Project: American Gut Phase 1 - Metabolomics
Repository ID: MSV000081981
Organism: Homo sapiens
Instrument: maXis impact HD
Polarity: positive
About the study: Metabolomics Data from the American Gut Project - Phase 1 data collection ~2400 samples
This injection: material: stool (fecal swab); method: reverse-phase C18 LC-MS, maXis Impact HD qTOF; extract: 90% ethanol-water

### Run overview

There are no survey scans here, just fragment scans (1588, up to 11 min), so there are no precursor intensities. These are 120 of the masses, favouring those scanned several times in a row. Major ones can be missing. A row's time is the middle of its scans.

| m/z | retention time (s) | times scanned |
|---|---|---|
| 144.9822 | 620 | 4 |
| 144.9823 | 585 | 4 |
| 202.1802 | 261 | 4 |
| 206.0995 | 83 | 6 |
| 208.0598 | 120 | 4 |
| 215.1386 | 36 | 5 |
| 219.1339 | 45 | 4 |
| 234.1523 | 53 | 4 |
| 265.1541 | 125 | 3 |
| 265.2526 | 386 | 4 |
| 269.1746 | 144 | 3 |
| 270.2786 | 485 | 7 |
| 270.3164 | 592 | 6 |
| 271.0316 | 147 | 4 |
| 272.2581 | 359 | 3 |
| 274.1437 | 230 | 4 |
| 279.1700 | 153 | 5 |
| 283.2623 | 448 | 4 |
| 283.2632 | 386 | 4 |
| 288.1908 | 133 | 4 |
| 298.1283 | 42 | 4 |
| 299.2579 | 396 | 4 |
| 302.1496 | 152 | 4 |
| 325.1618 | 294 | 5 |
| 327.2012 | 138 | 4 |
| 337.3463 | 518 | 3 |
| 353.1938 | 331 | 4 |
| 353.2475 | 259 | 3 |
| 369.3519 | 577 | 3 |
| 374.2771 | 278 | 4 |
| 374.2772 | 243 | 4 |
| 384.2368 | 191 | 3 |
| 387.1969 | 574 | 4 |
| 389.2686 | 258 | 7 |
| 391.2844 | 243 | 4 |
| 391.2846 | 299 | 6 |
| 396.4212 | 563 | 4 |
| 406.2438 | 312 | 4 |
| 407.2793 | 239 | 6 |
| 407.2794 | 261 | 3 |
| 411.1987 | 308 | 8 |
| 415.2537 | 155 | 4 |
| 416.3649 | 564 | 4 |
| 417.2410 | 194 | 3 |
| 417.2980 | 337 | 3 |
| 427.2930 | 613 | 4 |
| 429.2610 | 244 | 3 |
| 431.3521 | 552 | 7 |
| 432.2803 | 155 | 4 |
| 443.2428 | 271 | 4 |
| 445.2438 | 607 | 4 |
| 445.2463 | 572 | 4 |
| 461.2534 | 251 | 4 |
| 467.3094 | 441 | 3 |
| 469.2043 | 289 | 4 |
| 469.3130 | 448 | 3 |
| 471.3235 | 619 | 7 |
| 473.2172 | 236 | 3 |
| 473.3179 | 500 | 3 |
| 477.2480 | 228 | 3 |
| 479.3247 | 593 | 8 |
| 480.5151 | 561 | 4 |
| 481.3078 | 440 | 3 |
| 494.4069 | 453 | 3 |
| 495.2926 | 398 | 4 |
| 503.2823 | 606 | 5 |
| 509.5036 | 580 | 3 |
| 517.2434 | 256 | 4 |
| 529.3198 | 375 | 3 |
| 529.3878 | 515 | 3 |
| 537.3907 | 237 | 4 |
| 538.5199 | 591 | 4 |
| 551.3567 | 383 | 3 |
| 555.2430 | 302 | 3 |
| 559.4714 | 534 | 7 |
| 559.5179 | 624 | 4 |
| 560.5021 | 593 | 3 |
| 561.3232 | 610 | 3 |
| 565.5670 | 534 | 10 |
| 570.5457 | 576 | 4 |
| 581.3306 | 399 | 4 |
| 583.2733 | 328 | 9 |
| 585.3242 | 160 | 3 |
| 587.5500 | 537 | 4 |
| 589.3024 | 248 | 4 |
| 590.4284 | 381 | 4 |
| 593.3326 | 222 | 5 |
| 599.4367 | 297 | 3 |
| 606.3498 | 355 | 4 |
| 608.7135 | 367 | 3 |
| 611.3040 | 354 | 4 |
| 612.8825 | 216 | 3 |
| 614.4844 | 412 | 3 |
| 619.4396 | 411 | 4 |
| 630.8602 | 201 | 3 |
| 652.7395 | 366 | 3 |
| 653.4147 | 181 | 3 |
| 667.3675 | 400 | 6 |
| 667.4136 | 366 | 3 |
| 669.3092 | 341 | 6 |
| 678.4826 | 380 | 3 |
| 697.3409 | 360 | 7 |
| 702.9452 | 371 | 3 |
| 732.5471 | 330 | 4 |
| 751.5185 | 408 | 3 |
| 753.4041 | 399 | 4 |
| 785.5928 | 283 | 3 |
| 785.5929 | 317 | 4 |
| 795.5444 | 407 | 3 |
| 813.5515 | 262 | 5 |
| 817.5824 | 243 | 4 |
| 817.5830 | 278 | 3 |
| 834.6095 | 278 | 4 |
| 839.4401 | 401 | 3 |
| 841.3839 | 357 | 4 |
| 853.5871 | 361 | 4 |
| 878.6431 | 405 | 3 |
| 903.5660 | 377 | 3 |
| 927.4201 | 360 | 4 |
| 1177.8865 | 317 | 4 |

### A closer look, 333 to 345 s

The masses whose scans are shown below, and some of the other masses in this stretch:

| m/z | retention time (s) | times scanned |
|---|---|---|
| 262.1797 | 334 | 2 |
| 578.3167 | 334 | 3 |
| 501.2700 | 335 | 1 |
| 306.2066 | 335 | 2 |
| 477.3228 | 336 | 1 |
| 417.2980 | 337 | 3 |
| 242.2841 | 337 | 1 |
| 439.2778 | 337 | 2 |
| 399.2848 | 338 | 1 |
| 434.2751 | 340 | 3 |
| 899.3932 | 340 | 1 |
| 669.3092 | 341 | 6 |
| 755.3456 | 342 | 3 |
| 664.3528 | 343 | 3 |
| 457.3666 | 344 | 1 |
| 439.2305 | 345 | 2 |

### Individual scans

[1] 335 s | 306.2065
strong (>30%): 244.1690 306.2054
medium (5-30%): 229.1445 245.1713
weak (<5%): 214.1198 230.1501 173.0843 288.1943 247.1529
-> C18H28NO3+; most likely C18H27NO3 as [M+H]+. No structure assigned. A better scan would help confirm this. Estimated probability 0.82.
Possible structures for C18H27NO3 [M+H]+ (probability): 0.38 Droxypropine, CCC(=O)C1(c2ccccc2)CCN(CCOCCO)CC1; 0.62 other
Annotated peaks: 244.1690 = C16H22NO+ loss of C2H6O2; 306.2054 = precursor

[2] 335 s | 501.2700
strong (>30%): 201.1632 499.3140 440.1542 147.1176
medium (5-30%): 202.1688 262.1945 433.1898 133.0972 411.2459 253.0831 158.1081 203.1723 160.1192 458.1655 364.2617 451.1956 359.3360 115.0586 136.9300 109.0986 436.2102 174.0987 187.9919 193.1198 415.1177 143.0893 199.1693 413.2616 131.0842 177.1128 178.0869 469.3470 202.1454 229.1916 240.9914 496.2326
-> Ion formula C25H41O10+; adduct and structure open. A better scan would help confirm this. Some main peaks are unassigned, so the spectrum may be mixed.

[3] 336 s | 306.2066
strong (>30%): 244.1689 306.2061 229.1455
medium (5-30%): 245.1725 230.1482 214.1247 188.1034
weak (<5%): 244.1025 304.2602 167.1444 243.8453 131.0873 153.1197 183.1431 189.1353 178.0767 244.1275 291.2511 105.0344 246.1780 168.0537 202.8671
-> C18H28NO3+; most likely C18H27NO3 as [M+H]+. No structure assigned. A better scan would help confirm this. Estimated probability 0.82.
Possible structures for C18H27NO3 [M+H]+ (probability): 0.38 Droxypropine, CCC(=O)C1(c2ccccc2)CCN(CCOCCO)CC1; 0.62 other
Annotated peaks: 229.1455 = C15H19NO+•; 244.1689 = C16H22NO+ loss of C2H6O2; 306.2061 = precursor

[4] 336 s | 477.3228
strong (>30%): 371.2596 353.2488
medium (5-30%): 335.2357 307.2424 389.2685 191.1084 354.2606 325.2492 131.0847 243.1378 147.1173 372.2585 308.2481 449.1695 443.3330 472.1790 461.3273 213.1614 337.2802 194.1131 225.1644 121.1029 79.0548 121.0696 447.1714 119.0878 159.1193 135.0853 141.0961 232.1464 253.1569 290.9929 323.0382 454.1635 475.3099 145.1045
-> Small ions: 147.1173 C11H15+, 79.0548 C6H7+. No confident formula. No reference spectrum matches.

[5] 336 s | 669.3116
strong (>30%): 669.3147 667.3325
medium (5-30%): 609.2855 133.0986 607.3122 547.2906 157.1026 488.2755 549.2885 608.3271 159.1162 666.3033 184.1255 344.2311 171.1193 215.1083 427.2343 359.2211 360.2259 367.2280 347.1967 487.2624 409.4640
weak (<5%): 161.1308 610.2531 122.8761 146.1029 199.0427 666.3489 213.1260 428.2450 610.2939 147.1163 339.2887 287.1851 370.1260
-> Small ions: 159.1162 C12H15+, 147.1163 C11H15+. No confident formula. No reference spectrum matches.

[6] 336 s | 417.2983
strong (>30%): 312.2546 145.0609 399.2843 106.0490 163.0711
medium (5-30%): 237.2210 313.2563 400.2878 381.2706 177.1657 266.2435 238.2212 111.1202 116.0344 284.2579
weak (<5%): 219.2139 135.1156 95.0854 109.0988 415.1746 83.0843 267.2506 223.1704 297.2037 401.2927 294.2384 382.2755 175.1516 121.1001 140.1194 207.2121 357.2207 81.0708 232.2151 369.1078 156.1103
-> Small ions: 145.0609 C5H9N2O3+, 116.0344 C4H6NO3+. No confident formula. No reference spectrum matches.

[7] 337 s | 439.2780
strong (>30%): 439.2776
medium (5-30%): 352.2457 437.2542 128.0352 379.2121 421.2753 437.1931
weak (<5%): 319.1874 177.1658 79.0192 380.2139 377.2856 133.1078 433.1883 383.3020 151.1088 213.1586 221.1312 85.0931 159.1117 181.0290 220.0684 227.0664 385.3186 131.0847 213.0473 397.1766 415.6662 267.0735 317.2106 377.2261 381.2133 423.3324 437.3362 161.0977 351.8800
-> Ion formula probably C21H40N2NaO6+. This ion alone may not settle the call.

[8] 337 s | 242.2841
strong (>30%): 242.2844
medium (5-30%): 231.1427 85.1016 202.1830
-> Ion formula C16H36N+; adduct and structure open.

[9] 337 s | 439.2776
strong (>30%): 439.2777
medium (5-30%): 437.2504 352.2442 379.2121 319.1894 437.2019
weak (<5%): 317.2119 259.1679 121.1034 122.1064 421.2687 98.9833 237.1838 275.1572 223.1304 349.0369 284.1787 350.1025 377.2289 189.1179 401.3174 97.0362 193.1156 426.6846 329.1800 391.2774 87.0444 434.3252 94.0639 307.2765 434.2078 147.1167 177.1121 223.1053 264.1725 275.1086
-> Ion formula probably C21H40N2NaO6+. This ion alone may not settle the call.

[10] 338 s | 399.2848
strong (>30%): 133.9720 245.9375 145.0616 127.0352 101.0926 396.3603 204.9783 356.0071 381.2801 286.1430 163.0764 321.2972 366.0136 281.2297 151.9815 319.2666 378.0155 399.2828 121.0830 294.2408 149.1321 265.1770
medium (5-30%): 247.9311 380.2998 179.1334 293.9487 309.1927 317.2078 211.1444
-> Ion formula probably C21H39N2O5+. This ion alone may not settle the call. Some main peaks are unassigned, so the spectrum may be mixed.

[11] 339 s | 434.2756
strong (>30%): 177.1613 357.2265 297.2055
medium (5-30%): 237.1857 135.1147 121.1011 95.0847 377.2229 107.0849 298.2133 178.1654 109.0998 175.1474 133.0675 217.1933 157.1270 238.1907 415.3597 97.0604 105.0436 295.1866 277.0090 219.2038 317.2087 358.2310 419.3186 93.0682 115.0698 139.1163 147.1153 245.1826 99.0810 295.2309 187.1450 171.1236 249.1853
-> Ion formula C21H40NO8+; adduct and structure open. A better scan would help confirm this.

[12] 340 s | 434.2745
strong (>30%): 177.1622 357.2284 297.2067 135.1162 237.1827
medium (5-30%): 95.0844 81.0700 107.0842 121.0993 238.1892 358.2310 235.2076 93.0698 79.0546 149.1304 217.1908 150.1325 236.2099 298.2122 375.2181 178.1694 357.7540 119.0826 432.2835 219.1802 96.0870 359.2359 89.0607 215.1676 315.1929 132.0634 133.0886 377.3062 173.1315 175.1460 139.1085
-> Ion formula C21H40NO8+; adduct and structure open. A better scan would help confirm this.

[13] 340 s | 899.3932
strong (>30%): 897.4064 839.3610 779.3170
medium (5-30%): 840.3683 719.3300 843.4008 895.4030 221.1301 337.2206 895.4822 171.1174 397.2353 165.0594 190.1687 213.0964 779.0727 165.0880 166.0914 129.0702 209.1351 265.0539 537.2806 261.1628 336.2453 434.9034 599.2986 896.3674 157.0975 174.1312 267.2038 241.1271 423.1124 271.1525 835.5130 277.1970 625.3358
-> Losses from the precursor: C6H12O6 to 719.3300. Small ions: 171.1174 C13H15+, 157.0975 C7H13N2O2+, 129.0702 C10H9+. No confident formula. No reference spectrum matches.

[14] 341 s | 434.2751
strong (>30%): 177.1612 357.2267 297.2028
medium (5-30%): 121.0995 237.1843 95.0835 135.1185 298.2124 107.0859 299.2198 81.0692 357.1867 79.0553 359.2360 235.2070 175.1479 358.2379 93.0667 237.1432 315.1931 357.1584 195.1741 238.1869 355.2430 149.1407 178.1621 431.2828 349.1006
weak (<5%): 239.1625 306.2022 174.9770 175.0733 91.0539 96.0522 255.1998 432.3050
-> Ion formula probably C21H40NO8+. A better scan would help confirm this. Some main peaks are unassigned, so the spectrum may be mixed.

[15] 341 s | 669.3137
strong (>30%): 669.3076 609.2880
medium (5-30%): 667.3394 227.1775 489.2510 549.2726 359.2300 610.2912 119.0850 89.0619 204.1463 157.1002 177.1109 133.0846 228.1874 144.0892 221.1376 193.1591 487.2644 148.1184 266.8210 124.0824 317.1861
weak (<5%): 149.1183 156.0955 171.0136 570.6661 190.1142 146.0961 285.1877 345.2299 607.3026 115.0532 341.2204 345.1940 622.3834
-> Losses from the precursor: C6H12O6 to 489.2510. Small ions: 146.0961 C10H12N+, 119.0850 C9H11+. No confident formula. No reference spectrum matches.

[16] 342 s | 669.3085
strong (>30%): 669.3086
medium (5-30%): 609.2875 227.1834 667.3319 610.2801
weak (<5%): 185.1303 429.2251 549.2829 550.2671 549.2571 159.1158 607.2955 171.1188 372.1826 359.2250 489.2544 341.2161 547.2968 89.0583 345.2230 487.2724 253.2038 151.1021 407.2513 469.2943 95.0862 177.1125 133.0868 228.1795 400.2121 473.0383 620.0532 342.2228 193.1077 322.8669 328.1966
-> Ion formula probably C31H50NaO14+. A better scan would help confirm this.

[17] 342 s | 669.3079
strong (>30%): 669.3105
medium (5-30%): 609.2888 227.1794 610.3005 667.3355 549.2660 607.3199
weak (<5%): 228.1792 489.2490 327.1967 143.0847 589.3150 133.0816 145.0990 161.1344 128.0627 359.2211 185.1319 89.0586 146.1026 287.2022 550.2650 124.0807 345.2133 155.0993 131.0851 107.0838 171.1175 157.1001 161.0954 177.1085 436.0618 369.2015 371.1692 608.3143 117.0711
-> Ion formula probably C31H50NaO14+. Estimated probability 0.71.
Annotated peaks: 128.0627 = C10H8+•; 131.0851 = C10H11+; 143.0847 = C11H11+; 161.0954 = C11H13O+; 171.1175 = C13H15+; 185.1319 = C14H17+; 227.1794 = C17H23+; 359.2211 = C22H31O4+; 371.1692 = C18H27O8+; 549.2660 = C27H42NaO10+ loss of C4H8O4; 609.2888 = C29H46NaO12+ loss of C2H4O2; 610.3005 = C31H46O12+•; 669.3105 = precursor

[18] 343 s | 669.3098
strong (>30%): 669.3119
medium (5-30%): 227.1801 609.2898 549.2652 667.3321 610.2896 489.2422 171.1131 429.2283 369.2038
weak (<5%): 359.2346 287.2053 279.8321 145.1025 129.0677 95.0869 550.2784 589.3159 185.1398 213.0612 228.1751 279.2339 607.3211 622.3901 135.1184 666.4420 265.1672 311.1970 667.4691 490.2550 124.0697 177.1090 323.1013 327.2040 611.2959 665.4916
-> Ion formula probably C31H50NaO14+. A better scan would help confirm this. Estimated probability 0.81.
Annotated peaks: 213.0612 = C6H13O8+; 227.1801 = C17H23+; 311.1970 = C19H28NaO2+; 369.2038 = C21H30NaO4+; 549.2652 = C27H42NaO10+ loss of C4H8O4; 550.2784 = C29H42O10+•; 669.3119 = precursor

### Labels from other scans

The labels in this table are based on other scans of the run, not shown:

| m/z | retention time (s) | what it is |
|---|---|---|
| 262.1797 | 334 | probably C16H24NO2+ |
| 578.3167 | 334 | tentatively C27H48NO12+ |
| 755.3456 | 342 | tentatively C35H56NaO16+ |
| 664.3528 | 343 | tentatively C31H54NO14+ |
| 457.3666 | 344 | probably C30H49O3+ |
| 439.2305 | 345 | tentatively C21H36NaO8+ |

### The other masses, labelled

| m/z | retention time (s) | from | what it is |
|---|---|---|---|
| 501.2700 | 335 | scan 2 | probably C25H41O10+ (the spectrum may be mixed) |
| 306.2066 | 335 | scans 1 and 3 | probably C18H27NO3 [M+H]+ |
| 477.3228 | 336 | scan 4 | unlabelled |
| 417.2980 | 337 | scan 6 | unlabelled |
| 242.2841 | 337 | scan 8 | probably C16H36N+ |
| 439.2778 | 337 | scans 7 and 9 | tentatively C21H40N2NaO6+ |
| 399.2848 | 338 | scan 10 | tentatively C21H39N2O5+ (the spectrum may be mixed) |
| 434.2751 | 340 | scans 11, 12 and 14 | probably C21H40NO8+ |
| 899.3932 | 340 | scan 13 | unlabelled |
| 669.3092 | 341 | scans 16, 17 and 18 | tentatively C31H50NaO14+ |